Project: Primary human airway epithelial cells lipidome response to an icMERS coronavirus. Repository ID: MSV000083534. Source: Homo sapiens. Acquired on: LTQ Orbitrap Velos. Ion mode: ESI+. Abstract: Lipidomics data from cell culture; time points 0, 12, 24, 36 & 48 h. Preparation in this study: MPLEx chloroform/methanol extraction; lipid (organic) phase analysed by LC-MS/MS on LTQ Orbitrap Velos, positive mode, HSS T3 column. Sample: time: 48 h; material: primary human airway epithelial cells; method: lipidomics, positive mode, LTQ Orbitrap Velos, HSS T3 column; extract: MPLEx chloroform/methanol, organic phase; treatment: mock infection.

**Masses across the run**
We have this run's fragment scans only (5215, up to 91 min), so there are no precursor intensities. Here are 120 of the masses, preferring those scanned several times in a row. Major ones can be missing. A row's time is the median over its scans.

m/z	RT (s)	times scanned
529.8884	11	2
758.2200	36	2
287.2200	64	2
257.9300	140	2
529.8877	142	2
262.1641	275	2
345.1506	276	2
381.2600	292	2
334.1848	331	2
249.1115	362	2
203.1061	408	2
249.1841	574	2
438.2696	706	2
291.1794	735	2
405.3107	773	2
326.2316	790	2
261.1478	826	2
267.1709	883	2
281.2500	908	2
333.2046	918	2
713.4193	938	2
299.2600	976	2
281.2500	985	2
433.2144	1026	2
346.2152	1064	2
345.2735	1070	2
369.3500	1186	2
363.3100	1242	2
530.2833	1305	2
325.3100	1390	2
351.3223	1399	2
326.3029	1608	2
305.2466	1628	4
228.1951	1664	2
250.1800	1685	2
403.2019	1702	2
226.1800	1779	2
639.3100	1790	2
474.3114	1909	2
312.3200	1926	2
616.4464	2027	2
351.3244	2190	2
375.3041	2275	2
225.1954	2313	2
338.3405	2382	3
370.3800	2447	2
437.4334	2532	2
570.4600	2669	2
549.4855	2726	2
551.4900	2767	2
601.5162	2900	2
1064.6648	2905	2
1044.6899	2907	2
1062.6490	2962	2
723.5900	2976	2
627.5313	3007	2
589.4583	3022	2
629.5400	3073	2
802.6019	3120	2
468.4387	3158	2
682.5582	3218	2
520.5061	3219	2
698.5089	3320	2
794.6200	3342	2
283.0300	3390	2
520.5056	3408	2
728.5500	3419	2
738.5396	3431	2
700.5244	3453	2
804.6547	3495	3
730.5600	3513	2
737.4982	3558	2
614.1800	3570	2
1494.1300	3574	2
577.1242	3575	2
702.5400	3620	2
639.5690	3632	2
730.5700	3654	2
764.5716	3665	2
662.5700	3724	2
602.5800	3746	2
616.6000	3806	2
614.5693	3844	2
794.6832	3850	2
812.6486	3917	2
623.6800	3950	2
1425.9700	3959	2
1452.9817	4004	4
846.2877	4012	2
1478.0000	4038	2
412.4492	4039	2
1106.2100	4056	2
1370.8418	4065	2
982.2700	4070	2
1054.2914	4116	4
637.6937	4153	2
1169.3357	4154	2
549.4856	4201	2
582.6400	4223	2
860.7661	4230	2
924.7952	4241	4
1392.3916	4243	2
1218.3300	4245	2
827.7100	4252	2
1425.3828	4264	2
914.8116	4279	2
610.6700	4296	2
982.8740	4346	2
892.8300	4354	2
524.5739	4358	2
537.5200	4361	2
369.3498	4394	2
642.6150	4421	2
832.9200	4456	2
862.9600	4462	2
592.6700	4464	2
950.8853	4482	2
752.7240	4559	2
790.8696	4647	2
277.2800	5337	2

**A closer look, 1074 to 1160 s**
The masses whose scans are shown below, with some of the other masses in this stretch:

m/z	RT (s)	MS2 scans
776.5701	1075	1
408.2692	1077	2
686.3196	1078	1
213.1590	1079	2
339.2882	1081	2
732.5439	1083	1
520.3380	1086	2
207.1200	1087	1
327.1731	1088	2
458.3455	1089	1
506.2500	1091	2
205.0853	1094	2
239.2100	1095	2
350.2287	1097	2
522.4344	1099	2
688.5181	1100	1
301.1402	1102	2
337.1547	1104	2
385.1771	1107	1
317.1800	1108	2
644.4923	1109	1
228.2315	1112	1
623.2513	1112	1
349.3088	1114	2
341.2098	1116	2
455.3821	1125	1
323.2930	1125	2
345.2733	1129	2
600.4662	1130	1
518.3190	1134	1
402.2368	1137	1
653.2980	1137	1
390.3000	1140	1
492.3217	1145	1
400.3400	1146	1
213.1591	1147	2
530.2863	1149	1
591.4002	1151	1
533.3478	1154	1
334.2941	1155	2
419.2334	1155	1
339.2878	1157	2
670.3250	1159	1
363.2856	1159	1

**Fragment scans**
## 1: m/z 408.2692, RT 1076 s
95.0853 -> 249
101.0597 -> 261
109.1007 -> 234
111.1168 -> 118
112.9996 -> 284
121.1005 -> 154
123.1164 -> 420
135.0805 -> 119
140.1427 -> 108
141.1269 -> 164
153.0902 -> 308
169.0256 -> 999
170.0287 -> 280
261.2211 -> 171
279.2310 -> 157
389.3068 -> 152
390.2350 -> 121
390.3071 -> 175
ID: By mass alone: 140.1427 C9H18N+, 135.0805 C9H11O+, 123.1164 C9H15+, 121.1005 C9H13+, 111.1168 C8H15+, 109.1007 C8H13+, 101.0597 C5H9O2+, 95.0853 C7H11+. No confident formula. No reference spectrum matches.

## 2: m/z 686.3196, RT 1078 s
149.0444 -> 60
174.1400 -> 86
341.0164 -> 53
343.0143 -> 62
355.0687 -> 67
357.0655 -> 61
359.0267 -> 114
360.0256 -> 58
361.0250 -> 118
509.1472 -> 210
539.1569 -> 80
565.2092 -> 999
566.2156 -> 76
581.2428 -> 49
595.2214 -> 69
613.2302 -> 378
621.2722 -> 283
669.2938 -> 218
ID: Neutral losses: NH3 to 669.2938. No confident formula. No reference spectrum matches.

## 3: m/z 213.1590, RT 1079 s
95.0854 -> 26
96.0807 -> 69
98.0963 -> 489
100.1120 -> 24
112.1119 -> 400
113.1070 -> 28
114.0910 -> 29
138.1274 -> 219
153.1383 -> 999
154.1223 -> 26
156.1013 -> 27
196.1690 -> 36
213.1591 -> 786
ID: Ion C11H21N2O2+, likely [M+H]+ of C11H20N2O2; structure open.
Peak formulas, by exact mass:
- 96.0807 C6H10N+
- 98.0963 C6H12N+
- 112.1119 C7H14N+
- 138.1274 C9H16N+ (loss of C2H5NO2)
- 153.1383 C9H17N2+ (loss of C2H4O2)
- 213.1591 C11H21N2O2+ (precursor)

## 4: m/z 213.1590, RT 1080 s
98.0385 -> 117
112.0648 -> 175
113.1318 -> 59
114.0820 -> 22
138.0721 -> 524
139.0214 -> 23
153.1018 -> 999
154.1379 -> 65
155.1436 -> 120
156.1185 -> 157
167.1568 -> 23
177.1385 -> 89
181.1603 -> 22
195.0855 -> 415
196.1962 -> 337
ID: Ion C11H21N2O2+, likely [M+H]+ of C11H20N2O2; structure open. Some main peaks are unassigned, so the spectrum may be mixed.

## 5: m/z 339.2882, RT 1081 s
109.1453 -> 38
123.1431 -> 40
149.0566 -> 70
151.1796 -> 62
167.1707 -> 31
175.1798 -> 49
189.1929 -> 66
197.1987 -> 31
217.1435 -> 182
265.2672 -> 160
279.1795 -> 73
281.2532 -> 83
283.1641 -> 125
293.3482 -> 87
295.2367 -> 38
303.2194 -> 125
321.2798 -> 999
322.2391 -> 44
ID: Tentative composition C21H39O3+.

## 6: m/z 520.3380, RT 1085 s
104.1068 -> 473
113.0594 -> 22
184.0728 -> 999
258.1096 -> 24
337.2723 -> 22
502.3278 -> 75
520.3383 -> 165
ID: Level 3: LPC 18:2 | C26H50NO7P | [M+H]+.
Peak formulas, by exact mass:
- 104.1068 C5H14NO+
- 184.0728 C5H15NO4P+
- 502.3278 C26H49NO6P+ (loss of H2O)
- 520.3383 C26H51NO7P+ (precursor)

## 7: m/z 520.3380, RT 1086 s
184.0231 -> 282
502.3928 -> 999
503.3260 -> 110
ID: Composition C26H51NO7P+; not identified further. A better scan would help confirm this. Some main peaks are unassigned, so the spectrum may be mixed.

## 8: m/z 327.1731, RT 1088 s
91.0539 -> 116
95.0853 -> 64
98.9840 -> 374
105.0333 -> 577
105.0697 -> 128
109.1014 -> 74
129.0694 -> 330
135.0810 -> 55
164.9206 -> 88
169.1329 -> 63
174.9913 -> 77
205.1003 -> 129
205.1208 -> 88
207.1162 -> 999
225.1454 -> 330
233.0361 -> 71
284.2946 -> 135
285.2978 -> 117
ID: Tentative composition C24H23O+.
Structure candidates for C24H22O [M+H]+, most likely first:
- O=C(CC(CC=Cc1ccccc1)c1ccccc1)c1ccccc1 (in silico) 0.15
- not listed 0.85
Peak formulas, by exact mass:
- 91.0539 C7H7+
- 95.0853 C7H11+
- 105.0333 C7H5O+
- 105.0697 C8H9+
- 109.1014 C8H13+
- 129.0694 C10H9+
- 135.0810 C9H11O+
- 205.1003 C16H13+
- 207.1162 C16H15+

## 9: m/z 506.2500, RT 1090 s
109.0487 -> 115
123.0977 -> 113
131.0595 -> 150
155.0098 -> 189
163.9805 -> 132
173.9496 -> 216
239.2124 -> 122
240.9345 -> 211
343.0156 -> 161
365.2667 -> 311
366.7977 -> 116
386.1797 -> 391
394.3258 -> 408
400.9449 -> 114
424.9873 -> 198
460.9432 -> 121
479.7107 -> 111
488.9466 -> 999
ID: By mass alone: 131.0595 C8H7N2+, 109.0487 C3H9O4+. No confident formula. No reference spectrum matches.

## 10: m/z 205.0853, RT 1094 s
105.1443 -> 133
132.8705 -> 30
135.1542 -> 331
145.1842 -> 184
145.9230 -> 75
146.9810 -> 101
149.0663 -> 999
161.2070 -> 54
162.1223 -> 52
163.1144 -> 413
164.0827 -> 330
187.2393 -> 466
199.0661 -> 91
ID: Composition C12H13O3+; not identified further. A better scan would help confirm this. Some main peaks are unassigned, so the spectrum may be mixed.

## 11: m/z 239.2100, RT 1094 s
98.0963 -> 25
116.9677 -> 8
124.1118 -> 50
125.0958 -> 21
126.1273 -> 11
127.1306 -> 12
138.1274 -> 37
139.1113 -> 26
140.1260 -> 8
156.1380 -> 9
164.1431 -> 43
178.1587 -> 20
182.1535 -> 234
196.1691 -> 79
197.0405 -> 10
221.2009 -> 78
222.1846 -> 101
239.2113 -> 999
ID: Ion C14H27N2O+, likely [M+H]+ of C14H26N2O; structure open.
Peak formulas, by exact mass:
- 98.0963 C6H12N+
- 124.1118 C8H14N+
- 125.0958 C8H13O+
- 126.1273 C8H16N+
- 138.1274 C9H16N+
- 139.1113 C9H15O+
- 164.1431 C11H18N+ (loss of C3H9NO)
- 178.1587 C12H20N+ (loss of C2H7NO)
- 182.1535 C11H20NO+ (loss of C3H7N)
- 196.1691 C12H22NO+ (loss of C2H5N)
- 221.2009 C14H25N2+ (loss of H2O)
- 222.1846 C14H24NO+ (loss of NH3)
- 239.2113 C14H27N2O+ (precursor)

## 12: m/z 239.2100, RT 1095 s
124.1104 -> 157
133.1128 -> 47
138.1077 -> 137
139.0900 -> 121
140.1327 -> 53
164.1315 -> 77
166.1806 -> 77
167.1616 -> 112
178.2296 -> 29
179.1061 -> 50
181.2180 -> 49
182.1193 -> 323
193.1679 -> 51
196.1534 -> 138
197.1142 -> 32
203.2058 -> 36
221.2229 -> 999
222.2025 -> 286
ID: Composition C14H27N2O+; not identified further. A better scan would help confirm this. Some main peaks are unassigned, so the spectrum may be mixed.

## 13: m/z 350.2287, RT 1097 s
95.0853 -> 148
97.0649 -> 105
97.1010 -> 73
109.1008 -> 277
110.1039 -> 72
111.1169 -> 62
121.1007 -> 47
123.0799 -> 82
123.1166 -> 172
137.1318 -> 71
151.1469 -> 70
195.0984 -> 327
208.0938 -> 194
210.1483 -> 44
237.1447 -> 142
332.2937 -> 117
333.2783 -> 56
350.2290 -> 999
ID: Ion C18H33NNaO4+, likely [M+Na]+ of C18H33NO4; structure open.
Structure candidates for C18H33NO4 [M+Na]+, most likely first:
- 10-nitrooleic acid, CCCCCCCCC(=CCCCCCCCC(=O)O)[N+](=O)[O-] 0.41
- 9-nitrooctadecenoic acid, CCCCCCCCC=C(CCCCCCCC(=O)O)[N+](=O)[O-] 0.23
- CCCCCCCCC(O)C(CC=CCCCCC=O)[N+](=O)[O-] (in silico) 0.03
- not listed 0.33
Peak formulas, by exact mass:
- 95.0853 C7H11+
- 97.0649 C6H9O+
- 97.1010 C7H13+
- 109.1008 C8H13+
- 111.1169 C8H15+
- 121.1007 C9H13+
- 123.0799 C8H11O+
- 123.1166 C9H15+
- 137.1318 C10H17+
- 151.1469 C11H19+
- 195.0984 C9H16NaO3+
- 208.0938 C9H15NNaO3+
- 210.1483 C12H20NO2+
- 237.1447 C12H22NaO3+
- 350.2290 C18H33NNaO4+ (precursor)

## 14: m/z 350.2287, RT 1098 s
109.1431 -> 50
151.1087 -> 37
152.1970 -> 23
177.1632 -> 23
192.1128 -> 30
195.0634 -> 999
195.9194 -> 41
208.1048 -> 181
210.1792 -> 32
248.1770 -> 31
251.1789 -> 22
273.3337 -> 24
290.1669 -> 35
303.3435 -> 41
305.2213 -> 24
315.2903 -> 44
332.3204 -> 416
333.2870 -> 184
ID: Composition C18H33NNaO4+; not identified further. A better scan would help confirm this.

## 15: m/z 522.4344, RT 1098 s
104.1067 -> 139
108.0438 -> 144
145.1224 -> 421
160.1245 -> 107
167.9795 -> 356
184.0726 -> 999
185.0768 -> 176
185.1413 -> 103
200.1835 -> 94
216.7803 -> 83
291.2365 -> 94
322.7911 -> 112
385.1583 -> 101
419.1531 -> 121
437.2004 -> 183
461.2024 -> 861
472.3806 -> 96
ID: By mass alone: 145.1224 C8H17O2+, 104.1067 C5H14NO+. No confident formula. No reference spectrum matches.

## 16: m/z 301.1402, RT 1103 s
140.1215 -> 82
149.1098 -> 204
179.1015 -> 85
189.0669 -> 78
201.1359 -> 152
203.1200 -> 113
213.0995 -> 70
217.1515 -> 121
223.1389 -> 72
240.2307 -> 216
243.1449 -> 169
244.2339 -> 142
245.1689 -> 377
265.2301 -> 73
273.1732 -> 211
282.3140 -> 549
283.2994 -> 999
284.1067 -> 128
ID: Tentative composition C16H22NaO4+. A better scan would help confirm this. Some main peaks are unassigned, so the spectrum may be mixed.

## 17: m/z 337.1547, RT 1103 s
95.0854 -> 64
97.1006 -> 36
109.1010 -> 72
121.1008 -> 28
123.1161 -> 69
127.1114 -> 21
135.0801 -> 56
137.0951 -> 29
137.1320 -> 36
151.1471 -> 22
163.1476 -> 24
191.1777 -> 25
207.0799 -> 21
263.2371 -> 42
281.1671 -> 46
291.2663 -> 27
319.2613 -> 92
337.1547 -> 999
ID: By mass alone: 163.1476 C12H19+, 151.1471 C11H19+, 137.1320 C10H17+, 135.0801 C9H11O+, 127.1114 C8H15O+, 123.1161 C9H15+, 121.1008 C9H13+, 109.1010 C8H13+, 97.1006 C7H13+, 95.0854 C7H11+. No confident formula. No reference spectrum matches.

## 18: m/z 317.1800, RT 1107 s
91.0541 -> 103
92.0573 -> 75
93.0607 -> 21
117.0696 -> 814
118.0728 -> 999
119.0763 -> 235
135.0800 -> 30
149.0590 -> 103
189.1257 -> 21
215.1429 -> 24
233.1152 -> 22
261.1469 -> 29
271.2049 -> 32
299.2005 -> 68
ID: By mass alone: 117.0696 C9H9+, 91.0541 C7H7+. Ranked ion formulas (unconfirmed): C13H25N4O5+, score 0.22. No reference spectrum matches.

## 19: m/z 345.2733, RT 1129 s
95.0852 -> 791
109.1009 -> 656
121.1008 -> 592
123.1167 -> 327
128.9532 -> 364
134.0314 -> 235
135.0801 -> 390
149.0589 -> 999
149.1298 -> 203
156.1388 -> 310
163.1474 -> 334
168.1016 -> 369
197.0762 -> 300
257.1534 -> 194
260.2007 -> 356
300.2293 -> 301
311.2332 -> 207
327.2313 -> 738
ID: By mass alone: 135.0801 C9H11O+, 123.1167 C9H15+, 121.1008 C9H13+, 109.1009 C8H13+, 95.0852 C7H11+. No confident formula. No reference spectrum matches.

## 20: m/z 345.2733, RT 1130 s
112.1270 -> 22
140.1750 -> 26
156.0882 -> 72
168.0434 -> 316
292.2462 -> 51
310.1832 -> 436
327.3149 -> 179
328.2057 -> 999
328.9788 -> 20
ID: Tentative composition C21H38NaO2+. Another ion of the same compound would help confirm this. Some main peaks are unassigned, so the spectrum may be mixed.

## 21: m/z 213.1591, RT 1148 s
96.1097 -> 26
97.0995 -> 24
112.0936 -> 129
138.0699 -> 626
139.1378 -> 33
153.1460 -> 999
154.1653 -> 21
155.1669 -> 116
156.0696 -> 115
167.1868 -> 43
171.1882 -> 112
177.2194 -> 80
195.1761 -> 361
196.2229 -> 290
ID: Composition C11H21N2O2+; not identified further. A better scan would help confirm this. Some main peaks are unassigned, so the spectrum may be mixed.

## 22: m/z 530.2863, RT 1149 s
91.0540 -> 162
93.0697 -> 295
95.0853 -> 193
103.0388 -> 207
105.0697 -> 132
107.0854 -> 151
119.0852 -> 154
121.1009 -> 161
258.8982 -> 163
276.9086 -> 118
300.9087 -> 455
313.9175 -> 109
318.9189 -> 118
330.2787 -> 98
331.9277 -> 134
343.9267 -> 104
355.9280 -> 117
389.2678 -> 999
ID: Tentative composition C26H45NO8P+. Likely class: Glycerophospholipids.
Peak formulas, by exact mass:
- 91.0540 C7H7+
- 93.0697 C7H9+
- 95.0853 C7H11+
- 103.0388 C4H7O3+
- 105.0697 C8H9+
- 107.0854 C8H11+
- 119.0852 C9H11+
- 121.1009 C9H13+
- 330.2787 C22H36NO+
- 389.2678 C24H37O4+

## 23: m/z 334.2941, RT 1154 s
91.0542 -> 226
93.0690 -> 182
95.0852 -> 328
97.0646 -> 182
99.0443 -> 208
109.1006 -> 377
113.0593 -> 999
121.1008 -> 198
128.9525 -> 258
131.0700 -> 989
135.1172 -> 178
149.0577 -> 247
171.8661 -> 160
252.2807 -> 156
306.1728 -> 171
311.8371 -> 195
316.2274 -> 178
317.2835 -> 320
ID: By mass alone: 131.0700 C6H11O3+, 121.1008 C9H13+, 113.0593 C6H9O2+, 109.1006 C8H13+, 99.0443 C5H7O2+, 97.0646 C6H9O+, 95.0852 C7H11+, 93.0690 C7H9+, 91.0542 C7H7+. Ranked ion formulas (unconfirmed): C18H40NO4+, score 0.31. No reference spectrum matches.

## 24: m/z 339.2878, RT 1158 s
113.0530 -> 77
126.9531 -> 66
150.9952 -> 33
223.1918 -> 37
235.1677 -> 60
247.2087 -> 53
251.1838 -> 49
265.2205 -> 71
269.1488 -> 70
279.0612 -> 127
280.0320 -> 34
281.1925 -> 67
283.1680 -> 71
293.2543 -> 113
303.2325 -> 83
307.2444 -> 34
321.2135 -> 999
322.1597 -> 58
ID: Composition C21H39O3+; not identified further. A better scan would help confirm this. Some main peaks are unassigned, so the spectrum may be mixed.

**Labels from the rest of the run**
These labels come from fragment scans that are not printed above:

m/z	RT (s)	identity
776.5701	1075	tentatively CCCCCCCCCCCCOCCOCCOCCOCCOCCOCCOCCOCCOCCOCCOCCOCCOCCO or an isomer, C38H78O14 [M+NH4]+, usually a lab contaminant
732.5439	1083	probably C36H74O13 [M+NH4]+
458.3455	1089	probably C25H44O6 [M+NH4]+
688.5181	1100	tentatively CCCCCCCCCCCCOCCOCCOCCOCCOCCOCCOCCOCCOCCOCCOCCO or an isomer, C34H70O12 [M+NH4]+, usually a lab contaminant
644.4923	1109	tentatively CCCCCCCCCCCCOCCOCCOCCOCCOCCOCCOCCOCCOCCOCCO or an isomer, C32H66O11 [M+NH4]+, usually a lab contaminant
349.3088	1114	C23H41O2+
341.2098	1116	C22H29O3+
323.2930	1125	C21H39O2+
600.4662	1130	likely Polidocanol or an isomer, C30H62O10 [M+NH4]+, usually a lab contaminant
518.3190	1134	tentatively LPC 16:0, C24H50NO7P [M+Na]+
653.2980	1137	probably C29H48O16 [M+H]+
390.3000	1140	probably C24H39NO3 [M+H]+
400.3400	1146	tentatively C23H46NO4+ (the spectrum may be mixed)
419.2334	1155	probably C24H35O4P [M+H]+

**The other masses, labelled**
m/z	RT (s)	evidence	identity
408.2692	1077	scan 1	no label
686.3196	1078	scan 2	no label
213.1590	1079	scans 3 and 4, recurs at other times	probably C11H20N2O2 [M+H]+ (perhaps background, or a peak's tail)
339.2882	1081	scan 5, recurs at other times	tentatively C21H39O3+ (perhaps background, or a peak's tail)
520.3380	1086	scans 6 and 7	LPC 18:2, C26H50NO7P [M+H]+
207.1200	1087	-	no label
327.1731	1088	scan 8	tentatively C24H23O+
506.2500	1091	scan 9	no label
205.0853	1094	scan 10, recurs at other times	probably C12H13O3+ (the spectrum may be mixed) (perhaps background, or a peak's tail)
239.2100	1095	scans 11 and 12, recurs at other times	probably C14H26N2O [M+H]+ (perhaps background, or a peak's tail)
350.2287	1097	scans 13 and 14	probably C18H33NO4 [M+Na]+
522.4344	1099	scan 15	no label
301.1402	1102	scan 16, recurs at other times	tentatively C16H22NaO4+ (the spectrum may be mixed) (perhaps background, or a peak's tail)
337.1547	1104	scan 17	no label
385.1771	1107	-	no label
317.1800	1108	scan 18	no label
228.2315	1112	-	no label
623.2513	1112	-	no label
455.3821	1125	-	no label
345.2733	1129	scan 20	tentatively C21H38NaO2+ (the spectrum may be mixed)
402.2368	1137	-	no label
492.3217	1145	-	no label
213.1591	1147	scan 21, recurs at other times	probably C11H21N2O2+ (the spectrum may be mixed) (perhaps background, or a peak's tail)
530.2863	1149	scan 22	tentatively C26H45NO8P+
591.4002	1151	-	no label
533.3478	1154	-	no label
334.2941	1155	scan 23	no label
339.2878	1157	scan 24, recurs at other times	probably C21H39O3+ (the spectrum may be mixed) (perhaps background, or a peak's tail)
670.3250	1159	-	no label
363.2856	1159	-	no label